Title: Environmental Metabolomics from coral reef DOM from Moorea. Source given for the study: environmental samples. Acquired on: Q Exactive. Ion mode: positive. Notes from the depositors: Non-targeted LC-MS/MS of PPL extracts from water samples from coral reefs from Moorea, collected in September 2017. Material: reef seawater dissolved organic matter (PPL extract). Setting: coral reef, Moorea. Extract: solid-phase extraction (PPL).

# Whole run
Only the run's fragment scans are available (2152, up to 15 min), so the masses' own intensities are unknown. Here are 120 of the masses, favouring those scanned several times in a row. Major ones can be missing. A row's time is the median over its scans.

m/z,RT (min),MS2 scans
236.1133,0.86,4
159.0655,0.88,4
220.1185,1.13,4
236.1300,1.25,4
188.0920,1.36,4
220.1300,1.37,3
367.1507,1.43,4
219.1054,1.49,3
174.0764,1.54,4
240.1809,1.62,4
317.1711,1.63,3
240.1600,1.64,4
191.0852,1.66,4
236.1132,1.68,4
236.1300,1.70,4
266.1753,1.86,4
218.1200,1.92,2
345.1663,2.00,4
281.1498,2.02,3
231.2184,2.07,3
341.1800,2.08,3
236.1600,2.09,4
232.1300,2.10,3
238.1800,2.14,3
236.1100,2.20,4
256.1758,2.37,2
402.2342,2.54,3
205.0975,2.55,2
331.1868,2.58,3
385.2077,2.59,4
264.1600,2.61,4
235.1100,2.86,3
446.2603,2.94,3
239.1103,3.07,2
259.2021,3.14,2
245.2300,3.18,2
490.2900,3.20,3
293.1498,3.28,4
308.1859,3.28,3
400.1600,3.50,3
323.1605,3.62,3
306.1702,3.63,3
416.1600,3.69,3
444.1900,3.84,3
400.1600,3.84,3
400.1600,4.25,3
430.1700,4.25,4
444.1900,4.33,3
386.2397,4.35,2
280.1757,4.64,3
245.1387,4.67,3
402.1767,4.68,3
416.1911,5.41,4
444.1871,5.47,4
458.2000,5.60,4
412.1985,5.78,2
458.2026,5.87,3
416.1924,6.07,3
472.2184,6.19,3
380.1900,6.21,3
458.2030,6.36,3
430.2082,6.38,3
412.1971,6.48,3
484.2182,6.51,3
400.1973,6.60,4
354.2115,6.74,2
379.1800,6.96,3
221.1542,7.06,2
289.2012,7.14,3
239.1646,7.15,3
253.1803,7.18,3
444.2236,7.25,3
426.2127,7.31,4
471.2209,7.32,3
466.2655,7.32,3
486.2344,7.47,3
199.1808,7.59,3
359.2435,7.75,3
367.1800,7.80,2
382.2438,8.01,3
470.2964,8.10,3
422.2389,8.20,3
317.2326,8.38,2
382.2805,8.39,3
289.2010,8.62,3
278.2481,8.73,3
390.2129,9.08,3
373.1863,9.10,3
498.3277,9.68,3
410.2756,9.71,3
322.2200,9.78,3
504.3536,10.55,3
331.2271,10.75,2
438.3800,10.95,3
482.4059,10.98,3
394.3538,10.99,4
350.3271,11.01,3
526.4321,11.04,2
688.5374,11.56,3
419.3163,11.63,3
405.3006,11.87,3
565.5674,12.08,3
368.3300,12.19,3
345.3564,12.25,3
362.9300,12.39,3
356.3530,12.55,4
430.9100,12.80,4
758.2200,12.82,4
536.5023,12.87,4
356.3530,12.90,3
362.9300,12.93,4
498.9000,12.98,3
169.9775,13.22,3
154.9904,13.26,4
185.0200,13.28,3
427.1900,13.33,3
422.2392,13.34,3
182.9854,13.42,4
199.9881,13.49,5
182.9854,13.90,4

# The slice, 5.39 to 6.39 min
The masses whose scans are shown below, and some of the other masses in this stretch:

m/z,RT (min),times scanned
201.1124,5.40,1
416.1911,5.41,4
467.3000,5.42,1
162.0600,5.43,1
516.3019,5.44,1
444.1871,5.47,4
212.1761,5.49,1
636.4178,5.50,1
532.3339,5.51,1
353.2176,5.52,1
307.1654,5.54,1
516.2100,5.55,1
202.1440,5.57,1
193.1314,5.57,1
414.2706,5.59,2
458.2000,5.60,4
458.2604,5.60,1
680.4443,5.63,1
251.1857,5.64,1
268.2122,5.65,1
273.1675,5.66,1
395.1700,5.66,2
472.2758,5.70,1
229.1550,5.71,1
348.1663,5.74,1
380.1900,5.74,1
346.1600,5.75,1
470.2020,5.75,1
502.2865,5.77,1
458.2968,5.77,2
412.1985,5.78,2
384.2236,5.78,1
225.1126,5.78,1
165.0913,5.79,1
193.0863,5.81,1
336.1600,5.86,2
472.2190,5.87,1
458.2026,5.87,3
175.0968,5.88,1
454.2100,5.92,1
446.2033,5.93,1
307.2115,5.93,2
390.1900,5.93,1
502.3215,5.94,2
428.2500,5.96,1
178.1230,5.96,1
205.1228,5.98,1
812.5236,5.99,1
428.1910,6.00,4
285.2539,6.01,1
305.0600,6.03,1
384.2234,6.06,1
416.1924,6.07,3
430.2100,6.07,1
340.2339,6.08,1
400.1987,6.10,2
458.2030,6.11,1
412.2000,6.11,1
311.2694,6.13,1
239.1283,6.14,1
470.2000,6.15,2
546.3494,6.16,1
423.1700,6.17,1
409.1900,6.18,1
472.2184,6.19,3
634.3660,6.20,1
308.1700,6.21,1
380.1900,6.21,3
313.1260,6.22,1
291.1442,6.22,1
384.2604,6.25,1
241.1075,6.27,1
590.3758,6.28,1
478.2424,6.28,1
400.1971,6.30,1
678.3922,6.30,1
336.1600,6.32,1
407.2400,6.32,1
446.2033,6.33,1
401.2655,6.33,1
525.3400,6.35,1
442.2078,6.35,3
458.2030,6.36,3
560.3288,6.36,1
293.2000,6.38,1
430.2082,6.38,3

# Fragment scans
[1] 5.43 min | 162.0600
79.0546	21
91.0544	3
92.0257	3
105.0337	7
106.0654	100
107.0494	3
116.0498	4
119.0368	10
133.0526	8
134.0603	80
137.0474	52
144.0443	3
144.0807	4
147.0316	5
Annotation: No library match. Formula: undetermined.

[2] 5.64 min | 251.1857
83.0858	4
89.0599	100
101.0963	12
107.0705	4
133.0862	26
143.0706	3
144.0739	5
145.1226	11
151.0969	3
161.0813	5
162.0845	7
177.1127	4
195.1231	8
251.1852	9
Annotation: Level 2: Tetraethyleneglycol monobutyl ether | C12H26O5 | [M+H]+ | CCCCOCCOCCOCCOCCO.
Peak assignments:
- 251.1852 C12H27O5+ precursor
- 195.1231 C8H19O5+ loss of C4H8
- 177.1127 C8H17O4+ loss of C4H10O
- 151.0969 C6H15O4+
- 145.1226 C8H17O2+
- 133.0862 C6H13O3+
- 107.0705 C4H11O3+
- 101.0963 C6H13O+
- 89.0599 C4H9O2+
- 83.0858 C6H11+

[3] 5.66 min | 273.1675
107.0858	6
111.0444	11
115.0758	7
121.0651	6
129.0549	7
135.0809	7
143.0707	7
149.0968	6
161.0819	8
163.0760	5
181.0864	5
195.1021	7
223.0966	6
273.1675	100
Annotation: Comes out with scan 2, and the two masses fit one molecule, C12H26O5, as [M+H]+ there and [M+Na]+ here. The ion is then C12H26NaO5+.
Peak assignments:
- 273.1675 C12H26NaO5+ precursor
- 161.0819 C7H13O4+
- 149.0968 C10H13O+
- 143.0707 C7H11O3+
- 135.0809 C9H11O+
- 129.0549 C6H9O3+
- 121.0651 C8H9O+
- 115.0758 C6H11O2+
- 111.0444 C6H7O2+
- 107.0858 C8H11+

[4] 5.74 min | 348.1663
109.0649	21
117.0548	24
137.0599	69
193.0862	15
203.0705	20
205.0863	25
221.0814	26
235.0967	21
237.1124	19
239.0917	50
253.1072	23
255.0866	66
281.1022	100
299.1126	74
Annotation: Likely formula C15H22O8 ([M+NH4]+, ion C15H26NO8+). (p = 0.97).
Peak assignments:
- 299.1126 C14H19O7+
- 281.1022 C14H17O6+
- 255.0866 C12H15O6+
- 253.1072 C13H17O5+
- 239.0917 C12H15O5+
- 237.1124 C13H17O4+
- 235.0967 C13H15O4+
- 221.0814 C12H13O4+
- 205.0863 C12H13O3+
- 203.0705 C12H11O3+
- 137.0599 C8H9O2+
- 117.0548 C5H9O3+
- 109.0649 C7H9O+

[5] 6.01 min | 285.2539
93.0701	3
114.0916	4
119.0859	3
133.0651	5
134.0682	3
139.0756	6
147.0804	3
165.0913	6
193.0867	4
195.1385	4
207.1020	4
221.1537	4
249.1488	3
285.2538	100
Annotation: Best ion formula, uncertain: C16H33N2O2+. This ion alone may not settle the call.

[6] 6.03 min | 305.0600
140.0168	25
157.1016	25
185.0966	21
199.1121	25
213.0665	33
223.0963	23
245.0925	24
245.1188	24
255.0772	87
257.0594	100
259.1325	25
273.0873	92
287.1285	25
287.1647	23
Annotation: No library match. Formula candidates: C14H13N2O4S+ 0.13. Low-mass fragments fit 157.1016 C12H13+.

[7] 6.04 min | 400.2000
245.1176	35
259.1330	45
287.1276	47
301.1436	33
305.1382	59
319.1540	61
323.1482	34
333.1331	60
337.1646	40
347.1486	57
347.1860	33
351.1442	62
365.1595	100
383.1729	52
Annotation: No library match. Formula: undetermined. Mass differences fit NH3 to 383.1729.

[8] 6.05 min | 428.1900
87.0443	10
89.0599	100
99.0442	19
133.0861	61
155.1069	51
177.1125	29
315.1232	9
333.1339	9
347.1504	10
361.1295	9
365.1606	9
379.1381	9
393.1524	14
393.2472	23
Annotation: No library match. Formula: undetermined. Mass differences fit H2O + NH3 to 393.1524. Low-mass fragments fit 155.1069 C9H15O2+, 133.0861 C6H13O3+, 99.0442 C5H7O2+, 89.0599 C4H9O2+, 87.0443 C4H7O2+. Possible markers: 133.0861 (polyethylene glycol unit), 89.0599 (polyethylene glycol unit).

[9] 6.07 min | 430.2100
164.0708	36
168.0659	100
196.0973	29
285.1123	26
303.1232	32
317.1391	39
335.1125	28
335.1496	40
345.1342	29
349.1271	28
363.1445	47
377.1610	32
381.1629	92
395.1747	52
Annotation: Probably not a sample metabolite as such: calcium adduct ion, CaC17H37NO7Na+. (p = 0.57)

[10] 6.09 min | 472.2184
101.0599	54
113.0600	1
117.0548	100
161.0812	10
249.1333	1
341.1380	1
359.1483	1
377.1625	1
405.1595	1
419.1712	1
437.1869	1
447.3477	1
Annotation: Likely formula C22H30O10 ([M+NH4]+, ion C22H34NO10+). A better scan would help confirm this. (p = 0.90).
Peak assignments:
- 161.0812 C7H13O4+
- 117.0548 C5H9O3+
- 101.0599 C5H9O2+

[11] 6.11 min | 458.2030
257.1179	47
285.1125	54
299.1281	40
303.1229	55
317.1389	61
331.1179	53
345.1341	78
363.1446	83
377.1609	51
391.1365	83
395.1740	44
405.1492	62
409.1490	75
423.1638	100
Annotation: Likely formula C21H28O10 ([M+NH4]+, ion C21H32NO10+). (p = 0.95).
Peak assignments:
- 409.1490 C20H25O9+
- 377.1609 C20H25O7+
- 363.1446 C19H23O7+
- 345.1341 C19H21O6+
- 331.1179 C18H19O6+
- 317.1389 C18H21O5+
- 299.1281 C18H19O4+

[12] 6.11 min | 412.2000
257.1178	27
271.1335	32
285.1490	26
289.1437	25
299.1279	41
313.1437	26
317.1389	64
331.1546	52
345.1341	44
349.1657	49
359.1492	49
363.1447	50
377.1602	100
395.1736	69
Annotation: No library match. Formula: undetermined. Mass differences fit NH3 to 395.1736.

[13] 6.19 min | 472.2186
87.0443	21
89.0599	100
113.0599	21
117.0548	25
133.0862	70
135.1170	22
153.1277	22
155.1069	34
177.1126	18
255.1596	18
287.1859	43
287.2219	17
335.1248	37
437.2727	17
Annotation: Likely formula C22H30O10 ([M+NH4]+, ion C22H34NO10+). A better scan would help confirm this. (p = 0.90).
Peak assignments:
- 287.2219 C16H31O4+
- 287.1859 C15H27O5+
- 255.1596 C14H23O4+
- 177.1126 C8H17O4+
- 155.1069 C9H15O2+
- 153.1277 C10H17O+
- 135.1170 C10H15+
- 133.0862 C6H13O3+
- 117.0548 C5H9O3+
- 113.0599 C6H9O2+
- 89.0599 C4H9O2+
- 87.0443 C4H7O2+

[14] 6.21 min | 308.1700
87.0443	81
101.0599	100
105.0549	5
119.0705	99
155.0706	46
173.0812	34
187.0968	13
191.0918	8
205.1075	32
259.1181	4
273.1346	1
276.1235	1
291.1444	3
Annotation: Tentatively COC(=O)CC(C)OC(=O)CC(C)OC(=O)CC(C)O (C13H22O7, [M+NH4]+). (p = 0.51).
Possible structures for C13H22O7 [M+NH4]+ (probability):
- COC(=O)CC(C)OC(=O)CC(C)OC(=O)CC(C)O 0.51
- none of these 0.49
Peak assignments:
- 205.1075 C9H17O5+
- 191.0918 C8H15O5+
- 187.0968 C9H15O4+
- 173.0812 C8H13O4+
- 155.0706 C8H11O3+
- 119.0705 C5H11O3+
- 105.0549 C4H9O3+
- 101.0599 C5H9O2+
- 87.0443 C4H7O2+

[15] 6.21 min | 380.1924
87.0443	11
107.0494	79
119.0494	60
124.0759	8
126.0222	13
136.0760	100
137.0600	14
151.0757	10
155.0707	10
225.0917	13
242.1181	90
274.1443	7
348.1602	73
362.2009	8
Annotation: Ion formula C16H30NO9+; adduct and structure open. A better scan would help confirm this. (p = 0.97).
Peak assignments:
- 155.0707 C8H11O3+
- 151.0757 C9H11O2+
- 137.0600 C8H9O2+
- 119.0494 C8H7O+
- 107.0494 C7H7O+
- 87.0443 C4H7O2+

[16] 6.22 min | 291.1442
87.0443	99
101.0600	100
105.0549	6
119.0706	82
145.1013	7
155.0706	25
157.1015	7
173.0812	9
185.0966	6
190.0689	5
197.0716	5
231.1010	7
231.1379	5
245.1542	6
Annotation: Comes out with scan 14, and the two masses fit one molecule, C13H22O7, as [M+NH4]+ there and [M+H]+ here. So this ion is probably C13H23O7+.
Peak assignments:
- 173.0812 C8H13O4+
- 157.1015 C12H13+
- 155.0706 C8H11O3+
- 145.1013 C11H13+
- 119.0706 C5H11O3+
- 105.0549 C4H9O3+
- 101.0600 C5H9O2+
- 87.0443 C4H7O2+

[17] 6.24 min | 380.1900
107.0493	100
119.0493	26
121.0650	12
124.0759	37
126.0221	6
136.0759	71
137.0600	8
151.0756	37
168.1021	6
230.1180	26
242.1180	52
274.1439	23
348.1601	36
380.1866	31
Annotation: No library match. Formula candidates: C20H30NO4S+ 0.58. The first would be C20H29NO4S as [M+H]+. Under C20H30NO4S+: fragments: 274.1439 C16H20NO3+, 242.1180 C15H16NO2+, 230.1180 C14H16NO2+, 168.1021 C9H14NO2+, 151.0756 C9H11O2+, 137.0600 C8H9O2+, 136.0759 C8H10NO+, 126.0221 C2H8NO3S+, 124.0759 C7H10NO+, 121.0650 C8H9O+, 119.0493 C8H7O+, 107.0493 C7H7O+.

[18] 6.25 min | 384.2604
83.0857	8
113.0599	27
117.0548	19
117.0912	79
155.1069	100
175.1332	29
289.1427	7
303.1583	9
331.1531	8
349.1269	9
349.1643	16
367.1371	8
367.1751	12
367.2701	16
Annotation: Likely formula C17H34O8 ([M+NH4]+, ion C17H38NO8+). A better scan would help confirm this. (p = 0.81).
Peak assignments:
- 175.1332 C9H19O3+
- 155.1069 C9H15O2+
- 117.0912 C6H13O2+
- 117.0548 C5H9O3+
- 113.0599 C6H9O2+
- 83.0857 C6H11+

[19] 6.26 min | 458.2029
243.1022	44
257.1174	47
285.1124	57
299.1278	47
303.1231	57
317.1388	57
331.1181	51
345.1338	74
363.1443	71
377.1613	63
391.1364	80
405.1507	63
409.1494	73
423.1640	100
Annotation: Likely formula C21H28O10 ([M+NH4]+, ion C21H32NO10+). (p = 0.94).
Peak assignments:
- 409.1494 C20H25O9+
- 377.1613 C20H25O7+
- 363.1443 C19H23O7+
- 345.1338 C19H21O6+
- 331.1181 C18H19O6+
- 317.1388 C18H21O5+
- 299.1278 C18H19O4+
- 243.1022 C15H15O3+

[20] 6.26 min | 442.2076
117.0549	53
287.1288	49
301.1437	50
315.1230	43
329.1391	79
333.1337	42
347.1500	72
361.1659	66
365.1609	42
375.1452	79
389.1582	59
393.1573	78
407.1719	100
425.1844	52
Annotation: Likely formula C21H28O9 ([M+NH4]+, ion C21H32NO9+). (p = 0.97).
Peak assignments:
- 407.1719 C21H27O8+ loss of H2O + NH3
- 375.1452 C20H23O7+
- 365.1609 C19H25O7+ loss of C2H7NO2
- 361.1659 C20H25O6+
- 347.1500 C19H23O6+
- 333.1337 C18H21O6+
- 329.1391 C19H21O5+
- 315.1230 C18H19O5+
- 301.1437 C18H21O4+
- 117.0549 C5H9O3+

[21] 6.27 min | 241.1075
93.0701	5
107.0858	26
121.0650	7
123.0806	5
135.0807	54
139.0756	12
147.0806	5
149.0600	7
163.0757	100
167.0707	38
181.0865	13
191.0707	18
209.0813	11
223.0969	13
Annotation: Ion formula C12H17O5+; adduct and structure open. (p = 1.00).
Peak assignments:
- 223.0969 C12H15O4+ loss of H2O
- 209.0813 C11H13O4+ loss of CH4O
- 191.0707 C11H11O3+
- 181.0865 C10H13O3+ loss of C2H4O2
- 167.0707 C9H11O3+ loss of C3H6O2
- 163.0757 C10H11O2+ loss of C2H6O3
- 149.0600 C9H9O2+ loss of C3H8O3
- 147.0806 C10H11O+ loss of C2H6O4
- 139.0756 C8H11O2+
- 135.0807 C9H11O+
- 123.0806 C8H11O+
- 121.0650 C8H9O+
- 107.0858 C8H11+
- 93.0701 C7H9+

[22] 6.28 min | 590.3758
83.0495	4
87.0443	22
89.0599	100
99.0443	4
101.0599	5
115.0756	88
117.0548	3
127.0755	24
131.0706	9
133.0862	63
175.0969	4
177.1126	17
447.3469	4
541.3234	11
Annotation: Likely formula C26H52O13 ([M+NH4]+, ion C26H56NO13+). (p = 0.98).
Possible structures for C26H52O13 [M+NH4]+ (probability):
- C=COCCOCCOCCOCCOCCOCCOCCOCCOCCOCCOCCOCCO 0.25
- C=CCOCC(O)COCCOCCOCCOCCOCCOCCOCCOCCOCCOCCO 0.04
- none of these 0.71
Peak assignments:
- 541.3234 C25H49O12+
- 177.1126 C8H17O4+
- 133.0862 C6H13O3+
- 131.0706 C6H11O3+
- 127.0755 C7H11O2+
- 115.0756 C6H11O2+
- 101.0599 C5H9O2+
- 89.0599 C4H9O2+
- 87.0443 C4H7O2+

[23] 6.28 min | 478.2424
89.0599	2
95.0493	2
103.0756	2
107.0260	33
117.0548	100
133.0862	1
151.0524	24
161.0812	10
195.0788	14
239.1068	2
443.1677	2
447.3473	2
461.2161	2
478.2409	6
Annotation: Tentatively COC(=O)COCCOCCOCCOCCOCCOCCOCCOCCCl (C19H37ClO10, [M+NH4]+). (p = 0.65).
Possible structures for C19H37ClO10 [M+NH4]+ (probability):
- COC(=O)COCCOCCOCCOCCOCCOCCOCCOCCCl 0.65
- none of these 0.35
Peak assignments:
- 478.2409 C19H41ClNO10+ precursor
- 195.0788 C8H16ClO3+
- 161.0812 C7H13O4+
- 151.0524 C6H12ClO2+
- 117.0548 C5H9O3+
- 107.0260 C4H8ClO+

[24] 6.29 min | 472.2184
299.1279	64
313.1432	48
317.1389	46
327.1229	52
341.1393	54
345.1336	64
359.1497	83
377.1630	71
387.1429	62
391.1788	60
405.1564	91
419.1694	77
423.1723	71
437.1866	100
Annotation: Likely formula C22H30O10 ([M+NH4]+, ion C22H34NO10+).

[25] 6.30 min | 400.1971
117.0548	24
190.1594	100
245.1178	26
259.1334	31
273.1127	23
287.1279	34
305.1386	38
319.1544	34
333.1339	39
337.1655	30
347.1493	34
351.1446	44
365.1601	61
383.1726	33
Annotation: Ion formula C19H30NO8+; adduct and structure open. (p = 1.00).
Peak assignments:
- 365.1601 C19H25O7+ loss of H2O + NH3
- 351.1446 C18H23O7+
- 347.1493 C19H23O6+ loss of 2 H2O + NH3
- 337.1655 C18H25O6+ loss of CH5NO2
- 333.1339 C18H21O6+
- 319.1544 C18H23O5+
- 305.1386 C17H21O5+
- 287.1279 C17H19O4+
- 273.1127 C16H17O4+
- 259.1334 C16H19O3+
- 190.1594 C13H20N+
- 117.0548 C5H9O3+

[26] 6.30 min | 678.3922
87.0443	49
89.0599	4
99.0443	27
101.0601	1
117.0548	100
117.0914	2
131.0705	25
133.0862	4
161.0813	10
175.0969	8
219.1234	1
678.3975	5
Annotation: [M+NH4]+ of C29H56O16; a weak lead is COC(=O)CCOCCOCCOCCOCCOCCOCCOCCOCCOCCOCCOCCOCC(=O)OC or something close to it. (p = 0.50).
Possible structures for C29H56O16 [M+NH4]+ (probability):
- COC(=O)CCOCCOCCOCCOCCOCCOCCOCCOCCOCCOCCOCCOCC(=O)OC 0.37
- COC(=O)CCOCCOCCOCCOCCOCCOCCOCCOCCOCCOCCOCCOCCC(=O)O 0.25
- CC(=O)OCCOCCOCCOCCOCCOCCOCCOCCOCCOCCOCCOCCOCCC(=O)O 0.07
- COC(=O)COCCOCCOCCOCCOCCOCCOCCOCCOCCOCCOCCOCCOC(C)=O 0.04
- none of these 0.27
Peak assignments:
- 678.3975 C29H60NO16+ precursor
- 175.0969 C8H15O4+
- 161.0813 C7H13O4+
- 131.0705 C6H11O3+
- 117.0548 C5H9O3+
- 99.0443 C5H7O2+
- 89.0599 C4H9O2+
- 87.0443 C4H7O2+

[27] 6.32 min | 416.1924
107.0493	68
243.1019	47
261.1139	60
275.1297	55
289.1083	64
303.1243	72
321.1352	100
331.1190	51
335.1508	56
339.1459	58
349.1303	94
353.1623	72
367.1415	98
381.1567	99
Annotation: Ion formula C19H30NO9+; adduct and structure open.

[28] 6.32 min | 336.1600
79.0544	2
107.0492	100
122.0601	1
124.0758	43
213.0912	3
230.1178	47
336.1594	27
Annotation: [M+H]+ of C21H21NO3; a weak lead is 2-[[bis[(2-hydroxyphenyl)methyl]amino]methyl]phenol, Oc1ccccc1CN(Cc1ccccc1O)Cc1ccccc1O or something close to it. (p = 0.51).
Possible structures for C21H21NO3 [M+H]+ (probability):
- 2-[[bis[(2-hydroxyphenyl)methyl]amino]methyl]phenol, Oc1ccccc1CN(Cc1ccccc1O)Cc1ccccc1O 0.29
- none of these 0.71
Peak assignments:
- 336.1594 C21H22NO3+ precursor
- 230.1178 C14H16NO2+
- 124.0758 C7H10NO+
- 107.0492 C7H7O+

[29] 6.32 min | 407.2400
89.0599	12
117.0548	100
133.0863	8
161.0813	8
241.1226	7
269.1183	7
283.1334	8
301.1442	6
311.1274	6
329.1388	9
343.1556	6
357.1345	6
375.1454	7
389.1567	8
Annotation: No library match. Formula: undetermined. Low-mass fragments fit 161.0813 C7H13O4+, 133.0863 C6H13O3+, 117.0548 C5H9O3+, 89.0599 C4H9O2+.

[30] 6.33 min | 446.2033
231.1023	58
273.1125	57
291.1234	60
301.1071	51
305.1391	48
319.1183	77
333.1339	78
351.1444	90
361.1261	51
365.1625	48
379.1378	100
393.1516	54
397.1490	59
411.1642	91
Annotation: Likely formula C20H28O10 ([M+NH4]+, ion C20H32NO10+). (p = 0.90).
Peak assignments:
- 411.1642 C20H27O9+ loss of H2O + NH3
- 397.1490 C19H25O9+
- 351.1444 C18H23O7+
- 333.1339 C18H21O6+
- 319.1183 C17H19O6+
- 305.1391 C17H21O5+
- 301.1071 C17H17O5+
- 231.1023 C14H15O3+

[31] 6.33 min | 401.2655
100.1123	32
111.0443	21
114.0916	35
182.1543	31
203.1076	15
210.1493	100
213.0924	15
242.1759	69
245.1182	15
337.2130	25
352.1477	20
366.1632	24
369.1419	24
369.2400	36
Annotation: Likely formula C20H36N2O6 ([M+H]+, ion C20H37N2O6+). (p = 0.92).
Peak assignments:
- 369.2400 C19H33N2O5+ loss of CH4O
- 337.2130 C18H29N2O4+
- 242.1759 C13H24NO3+
- 210.1493 C12H20NO2+
- 203.1076 C13H15O2+
- 182.1543 C11H20NO+
- 114.0916 C6H12NO+
- 111.0443 C6H7O2+
- 100.1123 C6H14N+

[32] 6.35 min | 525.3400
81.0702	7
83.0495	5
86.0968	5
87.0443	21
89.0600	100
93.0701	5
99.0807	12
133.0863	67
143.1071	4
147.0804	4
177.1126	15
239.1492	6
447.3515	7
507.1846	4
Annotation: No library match. Formula candidates: C24H49N2O10+ 0.20; C27H50NaO8+ 0.12. Low-mass fragments fit 133.0863 C6H13O3+, 99.0807 C6H11O+, 89.0600 C4H9O2+, 87.0443 C4H7O2+, 86.0968 C5H12N+, 83.0495 C5H7O+, 81.0702 C6H9+. Possible markers: 133.0863 (polyethylene glycol unit), 89.0600 (polyethylene glycol unit).

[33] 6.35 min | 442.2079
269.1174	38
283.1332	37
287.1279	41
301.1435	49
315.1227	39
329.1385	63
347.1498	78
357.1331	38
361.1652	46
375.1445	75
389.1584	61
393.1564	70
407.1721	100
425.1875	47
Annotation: Likely formula C21H28O9 ([M+NH4]+, ion C21H32NO9+). (p = 0.99).
Peak assignments:
- 375.1445 C20H23O7+
- 361.1652 C20H25O6+
- 357.1331 C20H21O6+
- 347.1498 C19H23O6+
- 329.1385 C19H21O5+
- 315.1227 C18H19O5+
- 301.1435 C18H21O4+
- 283.1332 C18H19O3+

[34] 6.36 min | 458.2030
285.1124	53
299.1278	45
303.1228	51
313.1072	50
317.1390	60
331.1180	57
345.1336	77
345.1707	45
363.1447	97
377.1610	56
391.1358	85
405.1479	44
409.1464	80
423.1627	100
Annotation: Likely formula C21H28O10 ([M+NH4]+, ion C21H32NO10+). (p = 0.95).
Peak assignments:
- 377.1610 C20H25O7+
- 363.1447 C19H23O7+
- 345.1707 C20H25O5+
- 345.1336 C19H21O6+
- 331.1180 C18H19O6+
- 317.1390 C18H21O5+
- 313.1072 C18H17O5+
- 299.1278 C18H19O4+

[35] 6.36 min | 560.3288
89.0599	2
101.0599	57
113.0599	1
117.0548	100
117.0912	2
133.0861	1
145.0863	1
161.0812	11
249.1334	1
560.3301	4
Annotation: Likely formula C24H46O13 ([M+NH4]+, ion C24H50NO13+). (p = 0.99).
Possible structures for C24H46O13 [M+NH4]+ (probability):
- CCOC(=O)CCOCCOCCOCCOCCOCCOCCOCCOCCOCC(=O)OC 0.10
- COC(=O)CCCOCCOCCOCCOCCOCCOCCOCCOCCOCC(=O)OC (in silico) 0.04
- COC(=O)COCCOCCOCCOCCOCCOCCOCCOCCOCCOCC(C)=O (in silico) 0.03
- none of these 0.83
Peak assignments:
- 560.3301 C24H50NO13+ precursor
- 161.0812 C7H13O4+
- 117.0548 C5H9O3+
- 101.0599 C5H9O2+

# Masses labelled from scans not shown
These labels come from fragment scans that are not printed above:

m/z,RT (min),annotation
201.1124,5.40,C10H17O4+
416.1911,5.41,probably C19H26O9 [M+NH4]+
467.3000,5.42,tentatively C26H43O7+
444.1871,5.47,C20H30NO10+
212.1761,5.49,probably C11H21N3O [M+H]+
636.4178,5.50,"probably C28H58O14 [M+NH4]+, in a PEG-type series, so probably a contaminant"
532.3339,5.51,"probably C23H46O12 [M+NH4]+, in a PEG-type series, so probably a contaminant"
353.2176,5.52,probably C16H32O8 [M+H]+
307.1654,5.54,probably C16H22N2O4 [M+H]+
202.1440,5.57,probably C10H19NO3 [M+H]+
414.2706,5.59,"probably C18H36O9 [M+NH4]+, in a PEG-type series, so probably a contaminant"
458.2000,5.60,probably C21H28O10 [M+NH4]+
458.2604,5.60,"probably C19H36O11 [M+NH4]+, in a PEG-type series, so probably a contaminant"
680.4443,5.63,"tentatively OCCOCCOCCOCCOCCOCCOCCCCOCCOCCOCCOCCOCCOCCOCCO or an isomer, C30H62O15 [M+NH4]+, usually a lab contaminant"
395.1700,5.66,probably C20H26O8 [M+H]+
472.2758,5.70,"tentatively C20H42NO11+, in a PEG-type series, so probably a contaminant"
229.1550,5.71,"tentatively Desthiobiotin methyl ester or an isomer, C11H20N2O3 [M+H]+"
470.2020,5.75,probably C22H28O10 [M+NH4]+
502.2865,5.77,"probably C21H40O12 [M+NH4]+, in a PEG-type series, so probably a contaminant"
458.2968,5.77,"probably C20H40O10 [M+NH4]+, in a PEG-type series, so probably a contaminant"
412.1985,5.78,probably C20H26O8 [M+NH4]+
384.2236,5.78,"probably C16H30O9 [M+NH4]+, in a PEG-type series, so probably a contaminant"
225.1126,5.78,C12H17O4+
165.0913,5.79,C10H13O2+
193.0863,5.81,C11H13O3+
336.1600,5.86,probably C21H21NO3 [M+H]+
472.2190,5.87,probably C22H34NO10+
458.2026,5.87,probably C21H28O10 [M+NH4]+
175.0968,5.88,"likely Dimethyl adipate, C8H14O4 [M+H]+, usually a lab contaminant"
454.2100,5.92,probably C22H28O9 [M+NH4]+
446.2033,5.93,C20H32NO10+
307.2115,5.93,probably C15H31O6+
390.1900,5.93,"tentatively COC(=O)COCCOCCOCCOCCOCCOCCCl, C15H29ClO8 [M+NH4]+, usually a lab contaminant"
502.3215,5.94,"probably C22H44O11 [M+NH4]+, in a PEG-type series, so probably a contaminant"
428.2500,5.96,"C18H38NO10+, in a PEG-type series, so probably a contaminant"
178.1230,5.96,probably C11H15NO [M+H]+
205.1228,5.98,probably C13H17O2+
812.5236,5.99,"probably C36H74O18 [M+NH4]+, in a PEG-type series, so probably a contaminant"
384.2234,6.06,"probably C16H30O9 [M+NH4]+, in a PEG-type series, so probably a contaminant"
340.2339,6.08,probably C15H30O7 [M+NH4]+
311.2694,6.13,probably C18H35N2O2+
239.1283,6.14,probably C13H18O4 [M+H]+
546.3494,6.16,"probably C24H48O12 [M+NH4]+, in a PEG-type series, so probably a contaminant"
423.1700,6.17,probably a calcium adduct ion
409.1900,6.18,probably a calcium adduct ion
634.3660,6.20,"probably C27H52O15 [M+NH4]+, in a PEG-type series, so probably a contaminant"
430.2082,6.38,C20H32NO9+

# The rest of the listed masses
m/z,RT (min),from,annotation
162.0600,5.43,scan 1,unknown
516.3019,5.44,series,"probably a PEG-type polymer or detergent, in a series 44.026 Da apart in neutral mass"
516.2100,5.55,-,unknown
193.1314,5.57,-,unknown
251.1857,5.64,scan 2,"putatively Tetraethyleneglycol monobutyl ether, C12H26O5 [M+H]+, usually a lab contaminant"
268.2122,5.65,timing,"probably [M+NH4]+ of the molecule that gives 251.1857 (putatively Tetraethyleneglycol monobutyl ether), usually a lab contaminant"
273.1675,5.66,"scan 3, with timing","probably [M+Na]+ of the molecule that gives 251.1857 (putatively Tetraethyleneglycol monobutyl ether), usually a lab contaminant"
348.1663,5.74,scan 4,probably C15H22O8 [M+NH4]+
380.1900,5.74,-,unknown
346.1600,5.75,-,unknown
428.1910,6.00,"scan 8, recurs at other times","unknown (perhaps background, or a peak's tail)"
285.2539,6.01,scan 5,tentatively C16H33N2O2+
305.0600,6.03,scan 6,unknown
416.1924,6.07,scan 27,probably C19H30NO9+
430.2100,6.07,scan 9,probably a calcium adduct ion
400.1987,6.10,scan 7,unknown
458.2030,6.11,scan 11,probably C21H28O10 [M+NH4]+
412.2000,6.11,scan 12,unknown
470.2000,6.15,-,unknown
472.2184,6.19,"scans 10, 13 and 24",probably C22H30O10 [M+NH4]+
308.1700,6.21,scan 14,"tentatively COC(=O)CC(C)OC(=O)CC(C)OC(=O)CC(C)O, C13H22O7 [M+NH4]+"
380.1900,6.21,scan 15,probably C16H30NO9+
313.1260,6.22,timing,probably [M+Na]+ of the molecule that gives 308.1700 (tentatively COC(=O)CC(C)OC(=O)CC(C)OC(=O)CC(C)O)
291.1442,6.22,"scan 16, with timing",probably [M+H]+ of the molecule that gives 308.1700 (tentatively COC(=O)CC(C)OC(=O)CC(C)OC(=O)CC(C)O)
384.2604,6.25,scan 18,probably C17H34O8 [M+NH4]+
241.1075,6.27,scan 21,C12H17O5+
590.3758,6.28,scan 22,"probably C26H52O13 [M+NH4]+, in a PEG-type series, so probably a contaminant"
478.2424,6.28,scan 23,"tentatively COC(=O)COCCOCCOCCOCCOCCOCCOCCOCCCl, C19H37ClO10 [M+NH4]+, usually a lab contaminant"
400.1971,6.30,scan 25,C19H30NO8+
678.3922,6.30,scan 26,"tentatively COC(=O)CCOCCOCCOCCOCCOCCOCCOCCOCCOCCOCCOCCOCC(=O)OC or an isomer, C29H56O16 [M+NH4]+, usually a lab contaminant"
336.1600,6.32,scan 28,"tentatively 2-[[bis[(2-hydroxyphenyl)methyl]amino]methyl]phenol or an isomer, C21H21NO3 [M+H]+"
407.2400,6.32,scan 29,unknown
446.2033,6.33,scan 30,probably C20H28O10 [M+NH4]+
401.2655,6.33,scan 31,probably C20H36N2O6 [M+H]+
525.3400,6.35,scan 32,unknown
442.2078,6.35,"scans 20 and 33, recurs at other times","probably C21H28O9 [M+NH4]+ (perhaps background, or a peak's tail)"
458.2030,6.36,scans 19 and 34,probably C21H28O10 [M+NH4]+
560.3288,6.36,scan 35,"probably C24H46O13 [M+NH4]+, in a PEG-type series, so probably a contaminant"
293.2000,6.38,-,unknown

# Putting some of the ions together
- At 5.64 min, 3 masses probably come from one molecule, putatively Tetraethyleneglycol monobutyl ether (C12H26O5), usually a lab contaminant: 251.1857 [M+H]+, 273.1675 [M+Na]+ and 268.2122 [M+NH4]+.
- At 6.21 min, 3 masses probably come from one molecule, tentatively COC(=O)CC(C)OC(=O)CC(C)OC(=O)CC(C)O (C13H22O7): 308.1700 [M+NH4]+, 291.1442 [M+H]+ and 313.1260 [M+Na]+.